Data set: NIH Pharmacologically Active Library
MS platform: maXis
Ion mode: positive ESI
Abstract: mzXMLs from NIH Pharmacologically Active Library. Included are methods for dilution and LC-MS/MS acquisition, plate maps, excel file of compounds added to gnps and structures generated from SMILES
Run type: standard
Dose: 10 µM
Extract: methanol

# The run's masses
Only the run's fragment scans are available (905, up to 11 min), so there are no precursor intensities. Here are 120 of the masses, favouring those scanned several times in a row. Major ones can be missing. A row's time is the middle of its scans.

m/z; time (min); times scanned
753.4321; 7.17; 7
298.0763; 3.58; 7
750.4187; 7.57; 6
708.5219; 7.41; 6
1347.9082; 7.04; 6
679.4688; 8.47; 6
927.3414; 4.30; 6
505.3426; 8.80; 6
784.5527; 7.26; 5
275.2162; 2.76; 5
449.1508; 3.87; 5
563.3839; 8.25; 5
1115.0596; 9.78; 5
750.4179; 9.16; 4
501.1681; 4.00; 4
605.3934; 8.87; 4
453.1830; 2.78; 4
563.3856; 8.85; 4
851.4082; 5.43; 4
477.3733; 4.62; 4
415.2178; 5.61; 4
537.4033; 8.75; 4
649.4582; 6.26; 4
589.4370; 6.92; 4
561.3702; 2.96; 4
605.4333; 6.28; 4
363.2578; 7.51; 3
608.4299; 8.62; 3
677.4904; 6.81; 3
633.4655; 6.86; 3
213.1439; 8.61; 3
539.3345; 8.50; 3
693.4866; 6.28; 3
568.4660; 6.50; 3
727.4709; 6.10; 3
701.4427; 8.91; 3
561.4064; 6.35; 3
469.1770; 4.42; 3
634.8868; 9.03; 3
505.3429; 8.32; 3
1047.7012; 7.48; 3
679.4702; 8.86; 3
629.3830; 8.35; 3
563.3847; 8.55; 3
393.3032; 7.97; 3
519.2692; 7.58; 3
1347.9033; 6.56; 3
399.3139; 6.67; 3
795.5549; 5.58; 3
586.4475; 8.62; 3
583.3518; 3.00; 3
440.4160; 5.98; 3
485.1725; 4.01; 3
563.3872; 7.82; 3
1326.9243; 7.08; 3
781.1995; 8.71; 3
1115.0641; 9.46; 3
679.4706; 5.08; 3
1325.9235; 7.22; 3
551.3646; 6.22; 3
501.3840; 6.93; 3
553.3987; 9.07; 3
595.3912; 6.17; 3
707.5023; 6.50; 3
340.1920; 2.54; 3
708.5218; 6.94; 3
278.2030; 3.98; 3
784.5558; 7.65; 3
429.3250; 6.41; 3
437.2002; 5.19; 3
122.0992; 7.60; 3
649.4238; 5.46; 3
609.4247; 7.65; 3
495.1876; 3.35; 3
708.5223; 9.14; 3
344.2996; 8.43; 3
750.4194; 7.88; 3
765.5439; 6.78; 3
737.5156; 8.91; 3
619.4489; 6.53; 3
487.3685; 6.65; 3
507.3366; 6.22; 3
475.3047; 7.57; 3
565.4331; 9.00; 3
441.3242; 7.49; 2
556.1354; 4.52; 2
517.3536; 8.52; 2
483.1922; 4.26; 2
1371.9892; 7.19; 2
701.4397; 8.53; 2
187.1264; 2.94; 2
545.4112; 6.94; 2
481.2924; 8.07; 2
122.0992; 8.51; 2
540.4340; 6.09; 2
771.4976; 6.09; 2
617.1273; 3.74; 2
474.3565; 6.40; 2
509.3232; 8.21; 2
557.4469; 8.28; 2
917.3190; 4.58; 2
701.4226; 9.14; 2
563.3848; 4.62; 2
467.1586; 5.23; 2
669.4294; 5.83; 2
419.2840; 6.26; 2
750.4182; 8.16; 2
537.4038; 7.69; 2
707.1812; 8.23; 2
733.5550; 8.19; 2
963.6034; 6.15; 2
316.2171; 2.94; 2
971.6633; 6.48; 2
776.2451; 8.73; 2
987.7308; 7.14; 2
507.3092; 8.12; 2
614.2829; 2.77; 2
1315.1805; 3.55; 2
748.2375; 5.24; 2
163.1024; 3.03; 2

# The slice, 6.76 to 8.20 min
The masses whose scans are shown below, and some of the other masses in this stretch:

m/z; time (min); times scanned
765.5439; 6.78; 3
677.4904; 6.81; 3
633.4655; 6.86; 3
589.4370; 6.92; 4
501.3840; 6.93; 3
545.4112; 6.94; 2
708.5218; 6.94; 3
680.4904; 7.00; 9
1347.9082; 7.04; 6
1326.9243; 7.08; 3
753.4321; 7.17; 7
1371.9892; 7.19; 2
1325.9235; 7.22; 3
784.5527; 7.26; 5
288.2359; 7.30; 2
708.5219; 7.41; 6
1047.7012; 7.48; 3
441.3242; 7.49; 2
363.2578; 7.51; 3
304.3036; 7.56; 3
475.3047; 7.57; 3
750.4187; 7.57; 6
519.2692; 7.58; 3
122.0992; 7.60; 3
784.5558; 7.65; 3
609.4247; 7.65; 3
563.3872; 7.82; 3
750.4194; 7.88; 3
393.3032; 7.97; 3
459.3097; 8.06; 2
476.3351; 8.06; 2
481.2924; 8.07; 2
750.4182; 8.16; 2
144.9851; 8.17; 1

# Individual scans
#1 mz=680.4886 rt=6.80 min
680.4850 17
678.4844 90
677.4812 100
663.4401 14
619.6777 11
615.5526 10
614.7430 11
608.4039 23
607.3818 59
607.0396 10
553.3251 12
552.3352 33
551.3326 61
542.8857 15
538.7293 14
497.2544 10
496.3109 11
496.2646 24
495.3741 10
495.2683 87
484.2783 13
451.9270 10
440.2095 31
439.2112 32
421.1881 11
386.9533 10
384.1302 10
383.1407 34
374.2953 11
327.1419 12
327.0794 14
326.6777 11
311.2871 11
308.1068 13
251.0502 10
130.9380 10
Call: Tentative composition C42H67NO4P+. This ion alone may not settle the call.

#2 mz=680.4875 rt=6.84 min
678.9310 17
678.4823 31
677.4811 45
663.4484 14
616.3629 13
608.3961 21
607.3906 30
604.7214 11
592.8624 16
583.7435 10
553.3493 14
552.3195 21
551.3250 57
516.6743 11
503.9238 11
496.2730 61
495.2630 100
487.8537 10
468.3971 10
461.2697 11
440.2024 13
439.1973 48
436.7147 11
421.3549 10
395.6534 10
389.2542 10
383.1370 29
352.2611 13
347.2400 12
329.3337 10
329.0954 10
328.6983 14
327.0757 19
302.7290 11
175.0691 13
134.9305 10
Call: Tentative composition C42H67NO4P+. This ion alone may not settle the call.
Peak assignments: 347.2400 C25H31O+ | 383.1370 C22H24O4P+ | 439.1973 C26H32O4P+ | 495.2630 C30H40O4P+ | 551.3250 C34H48O4P+ | 552.3195 C33H47NO4P+ | 607.3906 C38H56O4P+ | 663.4484 C42H64O4P+

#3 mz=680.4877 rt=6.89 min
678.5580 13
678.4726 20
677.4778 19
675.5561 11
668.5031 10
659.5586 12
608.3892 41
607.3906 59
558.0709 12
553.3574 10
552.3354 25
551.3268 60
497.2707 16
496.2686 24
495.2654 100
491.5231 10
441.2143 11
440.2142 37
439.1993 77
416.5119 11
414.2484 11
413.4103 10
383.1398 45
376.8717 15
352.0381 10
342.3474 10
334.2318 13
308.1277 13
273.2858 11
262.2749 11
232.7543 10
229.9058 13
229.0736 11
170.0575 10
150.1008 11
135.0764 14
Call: Tentative composition C42H67NO4P+. This ion alone may not settle the call.
Peak assignments: 170.0575 C4H13NO4P+ | 383.1398 C22H24O4P+ | 413.4103 C30H53+ | 439.1993 C26H32O4P+ | 441.2143 C26H34O4P+ | 495.2654 C30H40O4P+ | 551.3268 C34H48O4P+ | 607.3906 C38H56O4P+ | 608.3892 C37H55NO4P+

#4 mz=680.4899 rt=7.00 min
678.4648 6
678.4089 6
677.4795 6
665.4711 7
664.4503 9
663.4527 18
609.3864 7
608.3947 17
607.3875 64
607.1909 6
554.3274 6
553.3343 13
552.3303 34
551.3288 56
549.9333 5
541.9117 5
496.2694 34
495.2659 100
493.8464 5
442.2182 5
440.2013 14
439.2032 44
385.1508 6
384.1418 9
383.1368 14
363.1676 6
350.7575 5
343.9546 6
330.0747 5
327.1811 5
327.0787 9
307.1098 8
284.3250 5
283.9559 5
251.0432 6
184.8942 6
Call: [M+NH4]+ of C42H63O4P, probably Tris(2,4-di-tert-butylphenyl)phosphate, CC(C)(C)c1ccc(OP(=O)(Oc2ccc(C(C)(C)C)cc2C(C)(C)C)Oc2ccc(C(C)(C)C)cc2C(C)(C)C)c(C(C)(C)C)c1.
Possible structures for C42H63O4P [M+NH4]+ (probability): Tris(2,4-di-tert-butylphenyl)phosphate, CC(C)(C)c1ccc(OP(=O)(Oc2ccc(C(C)(C)C)cc2C(C)(C)C)Oc2ccc(C(C)(C)C)cc2C(C)(C)C)c(C(C)(C)C)c1: 82% | not listed: 18%
Peak assignments: 251.0432 C12H12O4P+ | 363.1676 C20H28O4P+ | 383.1368 C22H24O4P+ | 385.1508 C22H26O4P+ | 439.2032 C26H32O4P+ | 440.2013 C25H31NO4P+ | 495.2659 C30H40O4P+ | 551.3288 C34H48O4P+ | 607.3875 C38H56O4P+ | 663.4527 C42H64O4P+ | 664.4503 C41H63NO4P+

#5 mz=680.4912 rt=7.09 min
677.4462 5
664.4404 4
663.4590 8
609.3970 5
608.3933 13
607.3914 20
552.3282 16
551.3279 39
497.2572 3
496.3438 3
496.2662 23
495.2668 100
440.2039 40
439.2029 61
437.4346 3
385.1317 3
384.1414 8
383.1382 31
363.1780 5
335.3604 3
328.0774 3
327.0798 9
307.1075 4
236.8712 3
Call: Tentatively Tris(2,4-di-tert-butylphenyl)phosphate, CC(C)(C)c1ccc(OP(=O)(Oc2ccc(C(C)(C)C)cc2C(C)(C)C)Oc2ccc(C(C)(C)C)cc2C(C)(C)C)c(C(C)(C)C)c1 (C42H63O4P, [M+NH4]+).
Possible structures for C42H63O4P [M+NH4]+ (probability): Tris(2,4-di-tert-butylphenyl)phosphate, CC(C)(C)c1ccc(OP(=O)(Oc2ccc(C(C)(C)C)cc2C(C)(C)C)Oc2ccc(C(C)(C)C)cc2C(C)(C)C)c(C(C)(C)C)c1: 59% | not listed: 41%
Peak assignments: 383.1382 C22H24O4P+ | 439.2029 C26H32O4P+ | 495.2668 C30H40O4P+ | 551.3279 C34H48O4P+ | 552.3282 C33H47NO4P+ | 607.3914 C38H56O4P+ | 663.4590 C42H64O4P+ | 664.4404 C41H63NO4P+

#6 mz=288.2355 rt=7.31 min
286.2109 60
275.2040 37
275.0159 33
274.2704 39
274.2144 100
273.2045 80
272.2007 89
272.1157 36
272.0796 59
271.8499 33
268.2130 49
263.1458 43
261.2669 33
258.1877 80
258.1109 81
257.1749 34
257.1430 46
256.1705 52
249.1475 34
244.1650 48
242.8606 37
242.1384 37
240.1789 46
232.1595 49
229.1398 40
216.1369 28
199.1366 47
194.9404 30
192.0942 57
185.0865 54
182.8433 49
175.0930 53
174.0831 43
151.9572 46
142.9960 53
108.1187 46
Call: Tentative composition C19H30NO+. This scan alone may not settle the call. Some main peaks are unassigned, so the spectrum may be mixed.

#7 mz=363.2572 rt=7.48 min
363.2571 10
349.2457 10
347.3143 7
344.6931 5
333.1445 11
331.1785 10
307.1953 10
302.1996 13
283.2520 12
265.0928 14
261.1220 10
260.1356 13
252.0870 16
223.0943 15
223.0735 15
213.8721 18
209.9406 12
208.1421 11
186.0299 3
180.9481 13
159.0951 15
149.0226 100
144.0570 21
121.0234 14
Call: Tentative composition C22H35O4+. This scan alone may not settle the call. Some main peaks are unassigned, so the spectrum may be mixed.

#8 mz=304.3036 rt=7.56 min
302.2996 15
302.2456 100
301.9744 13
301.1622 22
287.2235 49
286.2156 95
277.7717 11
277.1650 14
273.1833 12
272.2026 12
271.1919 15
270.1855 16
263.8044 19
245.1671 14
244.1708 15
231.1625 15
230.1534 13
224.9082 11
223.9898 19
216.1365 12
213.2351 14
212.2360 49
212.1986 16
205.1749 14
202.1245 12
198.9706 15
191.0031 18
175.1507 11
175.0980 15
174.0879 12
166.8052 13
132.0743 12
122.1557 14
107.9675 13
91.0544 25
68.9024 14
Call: Tentative composition C21H38N+. This scan alone may not settle the call. Some main peaks are unassigned, so the spectrum may be mixed.

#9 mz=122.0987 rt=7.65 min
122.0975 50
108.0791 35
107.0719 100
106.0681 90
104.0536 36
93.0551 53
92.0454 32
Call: Tentatively N,N-Dimethylaniline, CN(C)c1ccccc1 (C8H11N, [M+H]+).

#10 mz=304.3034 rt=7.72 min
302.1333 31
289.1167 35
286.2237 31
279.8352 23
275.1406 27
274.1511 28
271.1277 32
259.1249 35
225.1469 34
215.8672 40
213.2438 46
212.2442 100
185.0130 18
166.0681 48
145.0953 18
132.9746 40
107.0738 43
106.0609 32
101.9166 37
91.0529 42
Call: Tentative composition C21H38N+. This scan alone may not settle the call. Some main peaks are unassigned, so the spectrum may be mixed.

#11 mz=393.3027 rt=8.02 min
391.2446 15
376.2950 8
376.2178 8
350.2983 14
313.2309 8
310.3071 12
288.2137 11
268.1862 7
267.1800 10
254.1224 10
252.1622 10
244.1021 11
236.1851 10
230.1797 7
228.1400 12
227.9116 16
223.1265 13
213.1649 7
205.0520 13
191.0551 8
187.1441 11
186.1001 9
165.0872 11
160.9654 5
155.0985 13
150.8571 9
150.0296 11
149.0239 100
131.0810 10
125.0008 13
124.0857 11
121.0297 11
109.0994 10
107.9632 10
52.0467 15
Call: Tentative composition C22H42NaO4+. This scan alone may not settle the call.

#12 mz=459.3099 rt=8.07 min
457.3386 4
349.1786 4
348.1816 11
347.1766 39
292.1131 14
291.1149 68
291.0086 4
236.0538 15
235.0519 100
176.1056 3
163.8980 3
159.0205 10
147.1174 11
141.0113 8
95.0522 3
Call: C28H44O3P+; most likely C28H43O3P as [M+H]+. No structure assigned. Class: Benzene and substituted derivatives.
Possible structures for C28H43O3P [M+H]+ (probability): bis(2,4-ditert-butylphenyl) hydrogen phosphite, CC(C)(C)c1ccc(OP(O)Oc2ccc(C(C)(C)C)cc2C(C)(C)C)c(C(C)(C)C)c1: 49% | bis(3,5-ditert-butylphenyl) hydrogen phosphite, CC(C)(C)c1cc(OP(O)Oc2cc(C(C)(C)C)cc(C(C)(C)C)c2)cc(C(C)(C)C)c1: 3% | bis(3,4-ditert-butylphenyl) hydrogen phosphite, CC(C)(C)c1ccc(OP(O)Oc2ccc(C(C)(C)C)c(C(C)(C)C)c2)cc1C(C)(C)C: 3% | not listed: 45%
Peak assignments: 147.1174 C11H15+ | 159.0205 C6H8O3P+ | 291.1149 C16H20O3P+ | 347.1766 C20H28O3P+

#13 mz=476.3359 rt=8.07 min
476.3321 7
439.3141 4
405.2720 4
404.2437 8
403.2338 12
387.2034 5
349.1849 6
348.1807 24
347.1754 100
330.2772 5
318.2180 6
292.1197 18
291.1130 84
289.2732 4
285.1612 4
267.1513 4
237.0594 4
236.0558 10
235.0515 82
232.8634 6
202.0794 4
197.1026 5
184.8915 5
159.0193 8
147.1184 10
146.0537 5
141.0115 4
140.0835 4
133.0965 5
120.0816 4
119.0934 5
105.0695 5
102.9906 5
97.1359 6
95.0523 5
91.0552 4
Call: Elutes with scan 12, and the two masses fit one molecule, C28H43O3P, as [M+H]+ there and [M+NH4]+ here. Tentatively bis(2,4-ditert-butylphenyl) hydrogen phosphite, CC(C)(C)c1ccc(OP(O)Oc2ccc(C(C)(C)C)cc2C(C)(C)C)c(C(C)(C)C)c1 (C28H43O3P, [M+NH4]+). Class: Benzene and substituted derivatives.
Possible structures for C28H43O3P [M+NH4]+ (probability): bis(2,4-ditert-butylphenyl) hydrogen phosphite, CC(C)(C)c1ccc(OP(O)Oc2ccc(C(C)(C)C)cc2C(C)(C)C)c(C(C)(C)C)c1: 54% | not listed: 46%
Peak assignments: 91.0552 C7H7+ | 105.0695 C8H9+ | 159.0193 C6H8O3P+ | 285.1612 C15H26O3P+ | 291.1130 C16H20O3P+ | 318.2180 C16H33NO3P+ | 347.1754 C20H28O3P+ | 403.2338 C24H36O3P+ | 476.3321 C28H47NO3P+ (precursor)

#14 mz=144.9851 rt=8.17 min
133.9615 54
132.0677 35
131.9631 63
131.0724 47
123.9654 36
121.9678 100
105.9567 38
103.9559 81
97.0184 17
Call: Reads as inorganic or metal-containing ion.

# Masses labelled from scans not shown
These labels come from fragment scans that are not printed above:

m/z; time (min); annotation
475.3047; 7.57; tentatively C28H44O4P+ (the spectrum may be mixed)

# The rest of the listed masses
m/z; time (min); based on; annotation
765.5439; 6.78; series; likely an ethoxylated polymer, one of a series with steps of C2H4O
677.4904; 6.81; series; likely an ethoxylated polymer, one of a series with steps of C2H4O
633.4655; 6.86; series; likely an ethoxylated polymer, one of a series with steps of C2H4O
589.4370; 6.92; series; likely an ethoxylated polymer, one of a series with steps of C2H4O
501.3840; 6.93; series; likely an ethoxylated polymer, one of a series with steps of C2H4O
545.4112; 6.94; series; likely an ethoxylated polymer, one of a series with steps of C2H4O
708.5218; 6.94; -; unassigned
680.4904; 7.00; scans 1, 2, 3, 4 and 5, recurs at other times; likely Tris(2,4-di-tert-butylphenyl)phosphate, C42H63O4P [M+NH4]+, usually a lab contaminant (perhaps background, or a peak's tail)
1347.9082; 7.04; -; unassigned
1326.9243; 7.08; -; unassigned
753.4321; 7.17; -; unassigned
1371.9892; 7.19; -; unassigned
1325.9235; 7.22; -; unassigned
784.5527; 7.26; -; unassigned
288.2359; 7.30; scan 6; tentatively C19H30NO+ (the spectrum may be mixed)
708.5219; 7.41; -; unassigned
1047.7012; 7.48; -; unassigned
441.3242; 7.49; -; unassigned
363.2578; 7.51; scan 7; tentatively C22H35O4+ (the spectrum may be mixed)
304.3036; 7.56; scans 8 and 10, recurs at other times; tentatively C21H38N+ (the spectrum may be mixed) (perhaps background, or a peak's tail)
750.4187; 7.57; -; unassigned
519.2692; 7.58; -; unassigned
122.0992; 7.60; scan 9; tentatively N,N-Dimethylaniline, C8H11N [M+H]+, usually a lab contaminant
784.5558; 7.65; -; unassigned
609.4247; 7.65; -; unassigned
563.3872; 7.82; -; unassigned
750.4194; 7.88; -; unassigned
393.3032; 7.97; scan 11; tentatively C22H42NaO4+
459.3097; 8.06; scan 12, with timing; probably [M+H]+ of the molecule that gives 476.3351 (C28H43O3P), usually a lab contaminant
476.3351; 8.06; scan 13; tentatively bis(2,4-ditert-butylphenyl) hydrogen phosphite, C28H43O3P [M+NH4]+, usually a lab contaminant
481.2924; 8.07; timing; probably [M+Na]+ of the molecule that gives 476.3351 (C28H43O3P), usually a lab contaminant
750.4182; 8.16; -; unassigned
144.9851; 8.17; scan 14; probably an inorganic or metal-containing ion

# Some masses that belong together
- At 8.06 min, 3 masses probably come from one molecule, tentatively bis(2,4-ditert-butylphenyl) hydrogen phosphite (C28H43O3P), usually a lab contaminant: 476.3351 [M+NH4]+, 459.3097 [M+H]+ and 481.2924 [M+Na]+.